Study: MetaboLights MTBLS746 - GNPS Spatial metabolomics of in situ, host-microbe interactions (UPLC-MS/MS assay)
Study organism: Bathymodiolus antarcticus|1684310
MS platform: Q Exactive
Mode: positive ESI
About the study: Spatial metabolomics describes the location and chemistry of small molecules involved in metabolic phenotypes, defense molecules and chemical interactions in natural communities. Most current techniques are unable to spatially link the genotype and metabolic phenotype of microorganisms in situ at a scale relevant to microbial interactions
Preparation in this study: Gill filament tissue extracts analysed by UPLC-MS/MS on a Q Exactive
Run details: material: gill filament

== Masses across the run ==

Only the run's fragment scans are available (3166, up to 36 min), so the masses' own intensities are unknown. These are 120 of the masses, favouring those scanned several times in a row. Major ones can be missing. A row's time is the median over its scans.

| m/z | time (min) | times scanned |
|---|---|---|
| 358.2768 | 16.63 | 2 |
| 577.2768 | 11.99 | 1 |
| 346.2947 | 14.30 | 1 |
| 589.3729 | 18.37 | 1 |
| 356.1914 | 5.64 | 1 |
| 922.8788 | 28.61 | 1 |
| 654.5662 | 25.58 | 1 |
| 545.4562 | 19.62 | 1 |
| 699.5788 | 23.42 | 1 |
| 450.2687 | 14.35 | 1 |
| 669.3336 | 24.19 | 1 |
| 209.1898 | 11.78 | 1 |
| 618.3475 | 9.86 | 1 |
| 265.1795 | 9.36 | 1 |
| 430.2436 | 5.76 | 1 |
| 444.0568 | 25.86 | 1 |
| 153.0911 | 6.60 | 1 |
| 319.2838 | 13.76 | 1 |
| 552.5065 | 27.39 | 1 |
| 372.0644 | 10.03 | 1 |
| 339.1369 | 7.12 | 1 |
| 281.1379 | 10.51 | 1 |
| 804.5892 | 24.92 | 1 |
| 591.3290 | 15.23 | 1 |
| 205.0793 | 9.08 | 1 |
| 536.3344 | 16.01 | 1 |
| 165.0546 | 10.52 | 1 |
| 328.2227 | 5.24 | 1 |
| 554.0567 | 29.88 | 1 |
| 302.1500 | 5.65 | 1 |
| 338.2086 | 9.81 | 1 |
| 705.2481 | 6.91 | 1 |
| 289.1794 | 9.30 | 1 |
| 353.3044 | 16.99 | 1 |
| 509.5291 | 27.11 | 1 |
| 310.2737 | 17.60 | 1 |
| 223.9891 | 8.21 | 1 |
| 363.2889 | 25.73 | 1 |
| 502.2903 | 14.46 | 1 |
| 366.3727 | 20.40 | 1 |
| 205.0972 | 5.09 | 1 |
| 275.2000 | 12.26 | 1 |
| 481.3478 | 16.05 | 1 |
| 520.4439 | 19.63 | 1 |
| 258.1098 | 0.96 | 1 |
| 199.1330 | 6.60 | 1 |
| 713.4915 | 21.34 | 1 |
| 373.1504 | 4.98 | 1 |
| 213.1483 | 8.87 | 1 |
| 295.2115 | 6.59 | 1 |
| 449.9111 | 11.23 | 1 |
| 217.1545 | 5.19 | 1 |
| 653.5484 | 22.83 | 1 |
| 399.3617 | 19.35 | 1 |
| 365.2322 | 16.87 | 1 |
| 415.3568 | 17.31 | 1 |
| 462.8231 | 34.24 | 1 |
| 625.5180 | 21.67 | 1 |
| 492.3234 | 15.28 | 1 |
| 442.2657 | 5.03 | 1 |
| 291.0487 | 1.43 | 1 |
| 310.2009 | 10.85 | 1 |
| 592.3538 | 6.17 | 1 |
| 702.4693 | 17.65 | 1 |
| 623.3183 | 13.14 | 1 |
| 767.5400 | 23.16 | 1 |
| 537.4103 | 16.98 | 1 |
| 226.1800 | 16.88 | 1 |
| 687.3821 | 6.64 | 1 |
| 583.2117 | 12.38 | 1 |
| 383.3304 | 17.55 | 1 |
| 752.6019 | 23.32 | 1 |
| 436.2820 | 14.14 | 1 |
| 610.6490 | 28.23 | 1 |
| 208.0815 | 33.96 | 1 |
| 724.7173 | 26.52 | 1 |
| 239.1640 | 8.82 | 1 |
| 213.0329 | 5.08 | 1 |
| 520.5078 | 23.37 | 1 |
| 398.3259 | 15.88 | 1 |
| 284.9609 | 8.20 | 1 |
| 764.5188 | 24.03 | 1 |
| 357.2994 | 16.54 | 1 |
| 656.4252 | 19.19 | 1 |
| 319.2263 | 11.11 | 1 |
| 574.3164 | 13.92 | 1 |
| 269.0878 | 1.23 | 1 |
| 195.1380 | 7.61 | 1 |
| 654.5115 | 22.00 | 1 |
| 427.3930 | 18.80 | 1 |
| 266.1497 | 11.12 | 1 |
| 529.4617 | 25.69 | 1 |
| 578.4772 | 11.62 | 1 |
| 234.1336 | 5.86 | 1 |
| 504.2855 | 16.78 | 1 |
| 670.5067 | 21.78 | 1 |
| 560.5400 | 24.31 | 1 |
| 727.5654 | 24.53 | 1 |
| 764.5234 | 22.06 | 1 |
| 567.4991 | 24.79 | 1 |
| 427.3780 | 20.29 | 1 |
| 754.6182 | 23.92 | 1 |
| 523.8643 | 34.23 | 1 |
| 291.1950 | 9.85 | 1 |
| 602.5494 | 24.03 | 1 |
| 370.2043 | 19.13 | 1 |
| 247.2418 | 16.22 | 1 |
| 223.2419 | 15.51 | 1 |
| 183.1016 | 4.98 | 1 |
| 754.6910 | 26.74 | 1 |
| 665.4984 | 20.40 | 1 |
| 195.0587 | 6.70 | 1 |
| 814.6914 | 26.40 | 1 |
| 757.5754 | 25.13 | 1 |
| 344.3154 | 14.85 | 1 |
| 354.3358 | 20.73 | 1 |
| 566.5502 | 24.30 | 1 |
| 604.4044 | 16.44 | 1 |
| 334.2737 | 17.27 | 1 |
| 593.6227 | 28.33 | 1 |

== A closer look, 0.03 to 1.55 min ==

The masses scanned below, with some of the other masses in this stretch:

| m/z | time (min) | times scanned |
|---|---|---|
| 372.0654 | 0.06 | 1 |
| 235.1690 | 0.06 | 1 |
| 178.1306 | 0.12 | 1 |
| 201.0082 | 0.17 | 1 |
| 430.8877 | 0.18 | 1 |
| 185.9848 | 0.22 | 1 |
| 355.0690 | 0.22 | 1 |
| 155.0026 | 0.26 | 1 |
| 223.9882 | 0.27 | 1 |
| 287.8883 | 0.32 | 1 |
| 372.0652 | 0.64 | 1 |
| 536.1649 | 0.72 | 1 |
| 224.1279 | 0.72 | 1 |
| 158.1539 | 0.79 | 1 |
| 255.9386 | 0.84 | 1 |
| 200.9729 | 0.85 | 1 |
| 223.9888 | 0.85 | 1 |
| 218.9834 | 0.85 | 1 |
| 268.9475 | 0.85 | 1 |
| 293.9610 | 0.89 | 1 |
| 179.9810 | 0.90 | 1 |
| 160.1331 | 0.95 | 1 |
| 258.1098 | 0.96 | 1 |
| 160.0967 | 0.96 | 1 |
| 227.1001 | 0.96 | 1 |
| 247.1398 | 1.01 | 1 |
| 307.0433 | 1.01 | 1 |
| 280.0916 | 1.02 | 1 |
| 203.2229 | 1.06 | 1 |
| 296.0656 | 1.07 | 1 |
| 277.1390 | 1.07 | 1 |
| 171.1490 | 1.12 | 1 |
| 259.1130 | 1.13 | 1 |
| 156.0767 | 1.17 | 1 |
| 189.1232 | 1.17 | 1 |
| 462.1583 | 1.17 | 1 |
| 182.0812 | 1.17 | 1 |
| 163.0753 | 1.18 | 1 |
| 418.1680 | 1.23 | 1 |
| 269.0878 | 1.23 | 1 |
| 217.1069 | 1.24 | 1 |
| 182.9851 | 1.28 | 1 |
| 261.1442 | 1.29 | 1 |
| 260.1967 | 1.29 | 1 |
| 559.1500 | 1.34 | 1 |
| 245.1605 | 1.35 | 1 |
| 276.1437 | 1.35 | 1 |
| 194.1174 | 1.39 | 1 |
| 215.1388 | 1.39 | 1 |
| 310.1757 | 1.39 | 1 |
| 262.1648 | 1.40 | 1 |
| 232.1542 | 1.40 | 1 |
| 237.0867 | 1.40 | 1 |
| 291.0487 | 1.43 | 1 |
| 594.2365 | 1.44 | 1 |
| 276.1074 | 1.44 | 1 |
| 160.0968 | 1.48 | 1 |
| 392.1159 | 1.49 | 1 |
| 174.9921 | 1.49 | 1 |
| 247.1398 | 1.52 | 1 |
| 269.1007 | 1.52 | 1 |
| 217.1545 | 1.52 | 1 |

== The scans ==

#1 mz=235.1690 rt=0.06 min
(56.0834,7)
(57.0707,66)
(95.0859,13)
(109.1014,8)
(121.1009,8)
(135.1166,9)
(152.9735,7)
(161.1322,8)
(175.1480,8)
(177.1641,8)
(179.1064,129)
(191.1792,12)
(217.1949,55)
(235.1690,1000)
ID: Tentatively 3,5-Ditert-butyl-4-hydroxybenzaldehyde, CC(C)(C)c1cc(C=O)cc(C(C)(C)C)c1O or a related isomer (C15H22O2, [M+H]+). (p = 0.54).
Peak formulas, by exact mass:
  235.1690: C15H23O2+ (precursor)
  191.1792: C14H23+ (loss of CO2)
  179.1064: C11H15O2+ (loss of C4H8)
  177.1641: C13H21+ (loss of C2H2O2)
  175.1480: C13H19+ (loss of C2H4O2)
  161.1322: C12H17+ (loss of C3H6O2)
  135.1166: C10H15+
  121.1009: C9H13+
  109.1014: C8H13+
  95.0859: C7H11+
  57.0707: C4H9+
Candidates for C15H22O2 [M+H]+, with the chance of each:
  3,5-Ditert-butyl-4-hydroxybenzaldehyde, CC(C)(C)c1cc(C=O)cc(C(C)(C)C)c1O (41%)
  3,5-Di-tert-butylsalicylaldehyde, CC(C)(C)c1cc(C=O)c(O)c(C(C)(C)C)c1 (6%)
  other (53%)

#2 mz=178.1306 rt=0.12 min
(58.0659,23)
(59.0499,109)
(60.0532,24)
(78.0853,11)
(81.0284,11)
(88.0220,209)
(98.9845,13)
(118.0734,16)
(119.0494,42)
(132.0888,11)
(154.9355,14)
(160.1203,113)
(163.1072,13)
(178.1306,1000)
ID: Best ion formula, uncertain: C12H17O+. What was isolated is the M+1 isotope of that ion.

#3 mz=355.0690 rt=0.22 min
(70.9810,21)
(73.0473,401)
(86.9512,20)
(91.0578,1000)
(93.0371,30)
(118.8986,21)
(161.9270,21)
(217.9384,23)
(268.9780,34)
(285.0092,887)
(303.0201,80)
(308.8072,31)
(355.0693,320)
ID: Likely siloxane background ion. (p = 0.95)

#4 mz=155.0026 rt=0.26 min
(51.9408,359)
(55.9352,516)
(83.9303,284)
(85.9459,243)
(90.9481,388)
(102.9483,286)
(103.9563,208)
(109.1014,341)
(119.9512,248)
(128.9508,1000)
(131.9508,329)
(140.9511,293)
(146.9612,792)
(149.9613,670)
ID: Likely inorganic or metal-containing ion. (p = 0.80)

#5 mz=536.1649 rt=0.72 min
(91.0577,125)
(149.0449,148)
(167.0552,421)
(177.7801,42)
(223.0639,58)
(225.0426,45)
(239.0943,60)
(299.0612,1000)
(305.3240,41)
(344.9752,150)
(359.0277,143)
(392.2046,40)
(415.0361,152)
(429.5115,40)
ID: Likely siloxane background ion. (p = 0.95)

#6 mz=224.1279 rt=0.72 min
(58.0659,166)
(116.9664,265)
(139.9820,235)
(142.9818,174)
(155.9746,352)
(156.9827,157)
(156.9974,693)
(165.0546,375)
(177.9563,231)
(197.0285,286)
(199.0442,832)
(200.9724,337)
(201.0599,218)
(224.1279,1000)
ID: Best ion formula, uncertain: C12H18NO3+. This spectrum alone may not be enough to confirm it. Much of the strong signal is not assigned to this ion.

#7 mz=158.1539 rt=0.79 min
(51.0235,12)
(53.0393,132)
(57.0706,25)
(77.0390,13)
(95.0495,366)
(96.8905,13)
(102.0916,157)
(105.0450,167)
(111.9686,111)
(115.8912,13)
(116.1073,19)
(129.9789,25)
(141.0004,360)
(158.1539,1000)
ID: Likely formula C9H19NO ([M+H]+, ion C9H20NO+).

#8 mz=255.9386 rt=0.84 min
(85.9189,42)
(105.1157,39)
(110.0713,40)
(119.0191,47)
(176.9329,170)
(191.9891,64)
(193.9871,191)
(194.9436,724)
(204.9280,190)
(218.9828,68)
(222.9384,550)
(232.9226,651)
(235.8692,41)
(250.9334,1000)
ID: Likely inorganic or metal-containing ion. (p = 0.80)

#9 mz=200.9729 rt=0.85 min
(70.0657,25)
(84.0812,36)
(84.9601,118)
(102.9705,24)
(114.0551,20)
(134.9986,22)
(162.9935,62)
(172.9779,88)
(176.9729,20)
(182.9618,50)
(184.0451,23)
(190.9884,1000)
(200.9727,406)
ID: Reads as calcium adduct ion (CaC8H3NO3+). (p = 0.93)

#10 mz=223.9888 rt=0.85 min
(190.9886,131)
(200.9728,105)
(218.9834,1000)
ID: Likely metal adduct ion. (p = 0.58)

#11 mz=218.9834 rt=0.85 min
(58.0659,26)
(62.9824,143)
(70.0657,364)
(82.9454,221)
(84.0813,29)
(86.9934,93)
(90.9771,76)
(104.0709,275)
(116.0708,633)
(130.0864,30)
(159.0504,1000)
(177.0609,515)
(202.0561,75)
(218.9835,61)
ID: Formula: undetermined. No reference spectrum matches.

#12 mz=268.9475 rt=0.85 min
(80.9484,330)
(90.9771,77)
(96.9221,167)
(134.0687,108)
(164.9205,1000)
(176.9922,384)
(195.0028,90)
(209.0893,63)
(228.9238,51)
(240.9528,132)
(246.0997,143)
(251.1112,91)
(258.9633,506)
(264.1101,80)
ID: Likely inorganic or metal-containing ion. (p = 0.80)

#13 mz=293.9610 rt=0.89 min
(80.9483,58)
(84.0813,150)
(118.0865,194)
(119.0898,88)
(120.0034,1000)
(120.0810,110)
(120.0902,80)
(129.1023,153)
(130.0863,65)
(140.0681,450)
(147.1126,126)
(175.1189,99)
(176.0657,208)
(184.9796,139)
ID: Fragments with one fitting formula: 84.0813 C5H10N+. Formula: undetermined. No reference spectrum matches.

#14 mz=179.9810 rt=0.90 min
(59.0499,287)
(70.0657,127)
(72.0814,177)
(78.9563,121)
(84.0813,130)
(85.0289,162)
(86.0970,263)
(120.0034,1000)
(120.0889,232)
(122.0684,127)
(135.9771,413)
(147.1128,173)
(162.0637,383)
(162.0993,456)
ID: Formula: undetermined. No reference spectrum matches.

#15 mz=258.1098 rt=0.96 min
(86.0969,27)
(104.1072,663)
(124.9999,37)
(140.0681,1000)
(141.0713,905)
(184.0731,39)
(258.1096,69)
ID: Ion formula C8H21NO6P+; adduct and structure open. (p = 1.00). Likely class: Glycerophospholipids.
Peak formulas, by exact mass:
  258.1096: C8H21NO6P+ (precursor)
  104.1072: C5H14NO+

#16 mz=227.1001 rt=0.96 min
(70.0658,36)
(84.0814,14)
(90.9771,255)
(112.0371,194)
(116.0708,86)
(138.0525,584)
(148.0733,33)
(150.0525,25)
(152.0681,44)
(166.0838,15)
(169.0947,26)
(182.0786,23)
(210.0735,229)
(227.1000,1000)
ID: Losses from the precursor: NH3 to 210.0735. Fragments with one fitting formula: 116.0708 C5H10NO2+. Formula: undetermined. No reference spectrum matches.

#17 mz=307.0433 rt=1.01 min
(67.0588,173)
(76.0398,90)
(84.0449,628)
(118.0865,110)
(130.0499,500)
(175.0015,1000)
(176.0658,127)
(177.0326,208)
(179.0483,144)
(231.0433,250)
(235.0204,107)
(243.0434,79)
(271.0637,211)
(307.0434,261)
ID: Losses from the precursor: C5H8O4 to 175.0015. Fragments with one fitting formula: 130.0499 C5H8NO3+, 84.0449 C4H6NO+, 76.0398 C2H6NO2+. Ranked ion formulas (unconfirmed): C8H12N4O7P+ 0.21. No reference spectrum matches.

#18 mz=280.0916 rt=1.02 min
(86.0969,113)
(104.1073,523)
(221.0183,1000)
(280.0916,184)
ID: C8H20NO6P, seen as [M+Na]+; assigned to Glycero-3-phosphocholine, C[N+](C)(C)CCOP(=O)([O-])OCC(O)CO. (p = 0.98). Likely class: Glycerophospholipids.
Peak formulas, by exact mass:
  280.0916: C8H20NNaO6P+ (precursor)
  221.0183: C5H11NaO6P+ (*CCOP(=O)([O-])OCC(O)CO)
  104.1073: C5H14NO+ choline
  86.0969: C5H12N+
Candidates for C8H20NO6P [M+Na]+, with the chance of each:
  Glycero-3-phosphocholine, C[N+](C)(C)CCOP(=O)([O-])OCC(O)CO (98%)
  other (2%)

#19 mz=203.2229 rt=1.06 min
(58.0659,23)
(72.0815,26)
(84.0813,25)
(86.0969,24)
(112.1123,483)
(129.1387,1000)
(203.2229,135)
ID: Likely formula C10H26N4 ([M+H]+, ion C10H27N4+). (p = 0.99). Likely class: Organonitrogen compounds.
Peak formulas, by exact mass:
  203.2229: C10H27N4+ (precursor)
  129.1387: C7H17N2+ (loss of C3H10N2)

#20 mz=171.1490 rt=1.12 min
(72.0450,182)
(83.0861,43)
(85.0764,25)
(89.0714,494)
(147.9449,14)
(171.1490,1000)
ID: Likely formula C9H18N2O ([M+H]+, ion C9H19N2O+). (p = 0.89).
Peak formulas, by exact mass:
  171.1490: C9H19N2O+ (precursor)
  89.0714: C3H9N2O+ (loss of C6H10)
  85.0764: C4H9N2+ (loss of C5H10O)
  83.0861: C6H11+ (loss of C3H8N2O)
  72.0450: C3H6NO+ (loss of C6H13N)
Candidates for C9H18N2O [M+H]+, with the chance of each:
  3-Cyclohexyl-1,1-dimethylurea, CN(C)C(=O)NC1CCCCC1 (14%)
  other (86%)

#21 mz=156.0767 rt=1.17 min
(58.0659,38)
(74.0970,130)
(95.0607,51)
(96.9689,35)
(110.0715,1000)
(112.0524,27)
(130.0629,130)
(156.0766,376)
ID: [M+H]+ of C6H9N3O2, probably histidine, NC(Cc1c[nH]cn1)C(=O)O. (p = 0.89).
Peak formulas, by exact mass:
  156.0766: C6H10N3O2+ (precursor)
  110.0715: C5H8N3+ histidine immonium
  95.0607: C5H7N2+ (loss of CH3NO2)
Candidates for C6H9N3O2 [M+H]+, with the chance of each:
  histidine, NC(Cc1c[nH]cn1)C(=O)O (89%)
  other (11%)

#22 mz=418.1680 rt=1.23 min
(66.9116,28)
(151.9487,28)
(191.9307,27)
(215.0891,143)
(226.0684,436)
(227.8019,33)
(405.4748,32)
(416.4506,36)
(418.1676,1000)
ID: Likely formula C16H29NO10 ([M+Na]+, ion C16H29NNaO10+). (p = 0.72). Likely class: Organooxygen compounds. This ion alone may not settle the call.
Peak formulas, by exact mass:
  418.1676: C16H29NNaO10+ (precursor)
  226.0684: C8H13NNaO5+
  215.0891: C8H16NaO5+

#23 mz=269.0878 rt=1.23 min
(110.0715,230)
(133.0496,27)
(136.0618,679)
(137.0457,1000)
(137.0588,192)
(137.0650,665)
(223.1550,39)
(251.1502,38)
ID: [M+H]+ of C10H12N4O5, probably Inosine, O=c1nc[nH]c2c1ncn2C1OC(CO)C(O)C1O. (p = 0.81).
Peak formulas, by exact mass:
  137.0588: C6H7N3O+•
  137.0457: C5H5N4O+ (*n1cnc2c(=O)nc[nH]c21)
  110.0715: C5H8N3+
Candidates for C10H12N4O5 [M+H]+, with the chance of each:
  Inosine, O=c1nc[nH]c2c1ncn2C1OC(CO)C(O)C1O (81%)
  Allopurinol riboside, OCC1OC(n2ncc3c(O)ncnc32)C(O)C1O (7%)
  other (12%)

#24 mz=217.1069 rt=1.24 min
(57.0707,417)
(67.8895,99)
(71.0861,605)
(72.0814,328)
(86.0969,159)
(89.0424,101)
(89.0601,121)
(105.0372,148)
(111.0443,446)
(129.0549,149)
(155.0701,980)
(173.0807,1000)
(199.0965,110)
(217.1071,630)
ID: Losses from the precursor: H2O to 199.0965. Fragments with one fitting formula: 155.0701 C8H11O3+, 129.0549 C6H9O3+, 111.0443 C6H7O2+, 89.0601 C4H9O2+, 86.0969 C5H12N+, 72.0814 C4H10N+, 71.0861 C5H11+. Formula: undetermined. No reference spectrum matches.

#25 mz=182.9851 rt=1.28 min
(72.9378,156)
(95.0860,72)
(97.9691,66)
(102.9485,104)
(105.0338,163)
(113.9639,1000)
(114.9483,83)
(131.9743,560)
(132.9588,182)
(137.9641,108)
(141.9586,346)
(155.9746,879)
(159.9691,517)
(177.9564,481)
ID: Likely inorganic or metal-containing ion. (p = 0.80)

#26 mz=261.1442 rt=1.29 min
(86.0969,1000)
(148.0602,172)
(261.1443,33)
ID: Likely Leu-Glu, CC(C)CC(N)C(=O)NC(CCC(=O)O)C(=O)O or a close isomer (C11H20N2O5, [M+H]+). (p = 0.87).
Peak formulas, by exact mass:
  261.1443: C11H21N2O5+ (precursor)
  148.0602: C5H10NO4+
  86.0969: C5H12N+

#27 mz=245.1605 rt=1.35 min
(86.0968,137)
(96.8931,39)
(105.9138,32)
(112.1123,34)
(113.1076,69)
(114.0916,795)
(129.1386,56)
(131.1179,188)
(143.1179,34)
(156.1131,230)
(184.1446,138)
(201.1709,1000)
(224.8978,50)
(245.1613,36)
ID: Best ion formula, uncertain: C10H21N4O3+. (p = 0.65).
Peak formulas, by exact mass:
  245.1613: C10H21N4O3+ (precursor)
  201.1709: C9H21N4O+ (loss of CO2)
  184.1446: C9H18N3O+ (loss of CH3NO2)
  156.1131: C7H14N3O+ (loss of C3H7NO2)
  131.1179: C6H15N2O+
  129.1386: C7H17N2+
  114.0916: C6H12NO+
  113.1076: C6H13N2+
  86.0968: C5H12N+

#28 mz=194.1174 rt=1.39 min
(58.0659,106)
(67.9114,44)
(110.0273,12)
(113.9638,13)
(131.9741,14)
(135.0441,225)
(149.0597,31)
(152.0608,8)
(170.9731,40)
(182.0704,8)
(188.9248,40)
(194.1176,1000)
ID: [M]+ of C11H16NO2; best candidate, uncertain: (4-carboxyphenyl)methyl-trimethylazanium, C[N+](C)(C)Cc1ccc(C(=O)O)cc1. This scan alone may not settle the call. (p = 0.62).
Peak formulas, by exact mass:
  194.1176: C11H16NO2+ (precursor)
  149.0597: C9H9O2+ (loss of C2H7N)
  135.0441: C8H7O2+ (loss of C3H9N)
  58.0659: C3H8N+
Candidates for C11H16NO2 [M]+, with the chance of each:
  (4-carboxyphenyl)methyl-trimethylazanium, C[N+](C)(C)Cc1ccc(C(=O)O)cc1 (62%)
  (3-carboxyphenyl)methyl-trimethylazanium, C[N+](C)(C)Cc1cccc(C(=O)O)c1 (3%)
  other (35%)

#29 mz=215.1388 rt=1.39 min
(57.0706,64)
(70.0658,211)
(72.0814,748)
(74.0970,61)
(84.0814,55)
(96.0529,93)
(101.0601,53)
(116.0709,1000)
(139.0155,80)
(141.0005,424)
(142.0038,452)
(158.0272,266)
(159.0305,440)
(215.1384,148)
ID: Tentatively Valylproline, CC(C)C(N)C(=O)N1CCCC1C(=O)O or a related isomer (C10H18N2O3, [M+H]+). (p = 0.59).
Peak formulas, by exact mass:
  215.1384: C10H19N2O3+ (precursor)
  116.0709: C5H10NO2+ (loss of C5H9NO)
  101.0601: C5H9O2+
  84.0814: C5H10N+
  74.0970: C4H12N+
  72.0814: C4H10N+
  70.0658: C4H8N+
  57.0706: C4H9+

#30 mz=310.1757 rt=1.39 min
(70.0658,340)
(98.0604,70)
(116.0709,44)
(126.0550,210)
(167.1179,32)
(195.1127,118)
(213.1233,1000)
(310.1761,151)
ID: Likely Pro-Pro-Pro, O=C(O)C1CCCN1C(=O)C1CCCN1C(=O)C1CCCN1 or a close isomer (C15H23N3O4, [M+H]+). (p = 0.78).
Peak formulas, by exact mass:
  310.1761: C15H24N3O4+ (precursor)
  213.1233: C10H17N2O3+ (loss of C5H7NO)
  195.1127: C10H15N2O2+
  126.0550: C6H8NO2+
  116.0709: C5H10NO2+
  98.0604: C5H8NO+
  70.0658: C4H8N+

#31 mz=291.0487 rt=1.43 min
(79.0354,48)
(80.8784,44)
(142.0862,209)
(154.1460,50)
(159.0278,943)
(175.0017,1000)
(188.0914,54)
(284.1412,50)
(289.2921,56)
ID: Best ion formula, uncertain: C10H12KN4O4+. (p = 0.62).
Peak formulas, by exact mass:
  175.0017: C5H4KN4O+
  142.0862: C7H12NO2+
Candidates for C10H12N4O4 [M+K]+, with the chance of each:
  Deoxyinosine, O=c1[nH]cnc2c1ncn2C1CC(O)C(CO)O1 (47%)
  other (53%)

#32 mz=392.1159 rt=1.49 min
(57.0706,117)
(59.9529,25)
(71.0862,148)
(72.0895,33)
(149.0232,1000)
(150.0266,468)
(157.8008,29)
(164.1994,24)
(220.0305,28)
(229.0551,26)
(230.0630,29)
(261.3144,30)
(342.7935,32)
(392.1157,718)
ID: Fragments with one fitting formula: 149.0232 C8H5O3+, 71.0862 C5H11+. Formula: undetermined. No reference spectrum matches.

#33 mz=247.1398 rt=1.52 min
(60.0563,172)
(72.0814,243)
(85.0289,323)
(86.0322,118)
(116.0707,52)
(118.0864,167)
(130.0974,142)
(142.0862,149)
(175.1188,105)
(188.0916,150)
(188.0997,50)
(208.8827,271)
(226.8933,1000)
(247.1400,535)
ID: Best ion formula, uncertain: C9H19N4O4+. (p = 0.77).
Peak formulas, by exact mass:
  247.1400: C9H19N4O4+ (precursor)
  188.0916: C8H14NO4+ (loss of CH5N3)
  175.1188: C6H15N4O2+ (loss of C3H4O2)
  142.0862: C7H12NO2+
  130.0974: C5H12N3O+
  118.0864: C5H12NO2+
  116.0707: C5H10NO2+
  85.0289: C4H5O2+
  72.0814: C4H10N+

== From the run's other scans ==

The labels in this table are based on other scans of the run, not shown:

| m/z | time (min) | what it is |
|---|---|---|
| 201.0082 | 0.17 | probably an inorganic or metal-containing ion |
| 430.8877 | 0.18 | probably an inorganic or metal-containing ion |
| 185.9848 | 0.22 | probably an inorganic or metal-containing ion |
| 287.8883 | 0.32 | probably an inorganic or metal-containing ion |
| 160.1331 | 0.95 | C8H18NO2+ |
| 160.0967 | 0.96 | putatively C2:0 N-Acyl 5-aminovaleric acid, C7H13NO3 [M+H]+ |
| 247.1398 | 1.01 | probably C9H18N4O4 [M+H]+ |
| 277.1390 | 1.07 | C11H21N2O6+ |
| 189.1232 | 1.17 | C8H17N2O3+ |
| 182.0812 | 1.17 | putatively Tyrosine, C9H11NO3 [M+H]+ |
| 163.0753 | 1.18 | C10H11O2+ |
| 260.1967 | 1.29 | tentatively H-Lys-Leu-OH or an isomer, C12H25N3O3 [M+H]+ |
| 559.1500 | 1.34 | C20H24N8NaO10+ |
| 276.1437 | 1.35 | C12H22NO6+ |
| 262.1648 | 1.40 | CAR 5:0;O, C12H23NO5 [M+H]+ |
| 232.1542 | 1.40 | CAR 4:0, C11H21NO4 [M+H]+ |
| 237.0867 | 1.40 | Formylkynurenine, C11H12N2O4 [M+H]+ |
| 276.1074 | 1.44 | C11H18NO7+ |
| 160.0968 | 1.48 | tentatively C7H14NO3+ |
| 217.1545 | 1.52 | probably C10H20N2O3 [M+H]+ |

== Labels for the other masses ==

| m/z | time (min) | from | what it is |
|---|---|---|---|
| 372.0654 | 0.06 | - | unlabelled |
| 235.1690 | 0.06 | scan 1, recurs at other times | tentatively 3,5-Ditert-butyl-4-hydroxybenzaldehyde or an isomer, C15H22O2 [M+H]+, usually a lab contaminant (perhaps background, or a peak's tail) |
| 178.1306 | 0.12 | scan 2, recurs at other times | perhaps an isotope peak of C12H17O+ (perhaps background, or a peak's tail) |
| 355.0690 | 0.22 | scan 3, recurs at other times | probably a siloxane background ion (perhaps background, or a peak's tail) |
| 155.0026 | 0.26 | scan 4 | probably an inorganic or metal-containing ion |
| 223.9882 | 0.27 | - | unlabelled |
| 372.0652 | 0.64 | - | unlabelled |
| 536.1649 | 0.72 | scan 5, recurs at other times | probably a siloxane background ion (perhaps background, or a peak's tail) |
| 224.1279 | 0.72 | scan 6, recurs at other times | tentatively C12H18NO3+ (the spectrum may be mixed) (perhaps background, or a peak's tail) |
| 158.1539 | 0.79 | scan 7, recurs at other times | probably C9H19NO [M+H]+ (perhaps background, or a peak's tail) |
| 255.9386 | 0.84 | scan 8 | probably an inorganic or metal-containing ion |
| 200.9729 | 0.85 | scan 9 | probably a calcium adduct ion |
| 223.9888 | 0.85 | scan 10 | probably a metal adduct ion |
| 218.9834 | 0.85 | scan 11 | unlabelled |
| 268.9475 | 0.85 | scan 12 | probably an inorganic or metal-containing ion |
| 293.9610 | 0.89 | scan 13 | unlabelled |
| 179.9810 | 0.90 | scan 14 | unlabelled |
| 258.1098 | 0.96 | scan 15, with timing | probably [M+H]+ of the molecule that gives 280.0916 (Glycero-3-phosphocholine) |
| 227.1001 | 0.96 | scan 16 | unlabelled |
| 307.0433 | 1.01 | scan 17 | unlabelled |
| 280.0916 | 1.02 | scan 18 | Glycero-3-phosphocholine, C8H20NO6P [M+Na]+ |
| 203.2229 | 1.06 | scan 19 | probably C10H26N4 [M+H]+ |
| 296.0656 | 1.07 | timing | probably [M+K]+ of the molecule that gives 280.0916 (Glycero-3-phosphocholine) |
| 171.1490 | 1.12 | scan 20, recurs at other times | probably C9H18N2O [M+H]+ (perhaps background, or a peak's tail) |
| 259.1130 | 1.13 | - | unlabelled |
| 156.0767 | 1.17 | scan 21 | likely histidine, C6H9N3O2 [M+H]+ |
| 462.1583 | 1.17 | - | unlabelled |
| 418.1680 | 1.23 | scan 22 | probably C16H29NO10 [M+Na]+ |
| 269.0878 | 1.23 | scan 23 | likely Inosine, C10H12N4O5 [M+H]+ |
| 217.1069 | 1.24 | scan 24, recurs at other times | unlabelled (perhaps background, or a peak's tail) |
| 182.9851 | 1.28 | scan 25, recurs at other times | probably an inorganic or metal-containing ion (perhaps background, or a peak's tail) |
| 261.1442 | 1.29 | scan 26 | likely Leu-Glu or an isomer, C11H20N2O5 [M+H]+ |
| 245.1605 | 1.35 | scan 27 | tentatively C10H21N4O3+ |
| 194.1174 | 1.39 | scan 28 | tentatively (4-carboxyphenyl)methyl-trimethylazanium, C11H16NO2 [M]+, usually a lab contaminant |
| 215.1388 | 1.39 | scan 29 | tentatively Valylproline or an isomer, C10H18N2O3 [M+H]+ |
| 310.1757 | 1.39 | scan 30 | likely Pro-Pro-Pro or an isomer, C15H23N3O4 [M+H]+ |
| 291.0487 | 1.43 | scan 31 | tentatively C10H12KN4O4+ |
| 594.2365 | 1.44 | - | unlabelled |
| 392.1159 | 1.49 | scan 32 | unlabelled |
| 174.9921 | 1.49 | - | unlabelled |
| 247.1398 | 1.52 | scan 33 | tentatively C9H19N4O4+ |
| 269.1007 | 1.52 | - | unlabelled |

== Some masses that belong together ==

- At 1.02 min, 3 masses probably come from one molecule, Glycero-3-phosphocholine (C8H20NO6P): 280.0916 [M+Na]+, 258.1098 [M+H]+ and 296.0656 [M+K]+.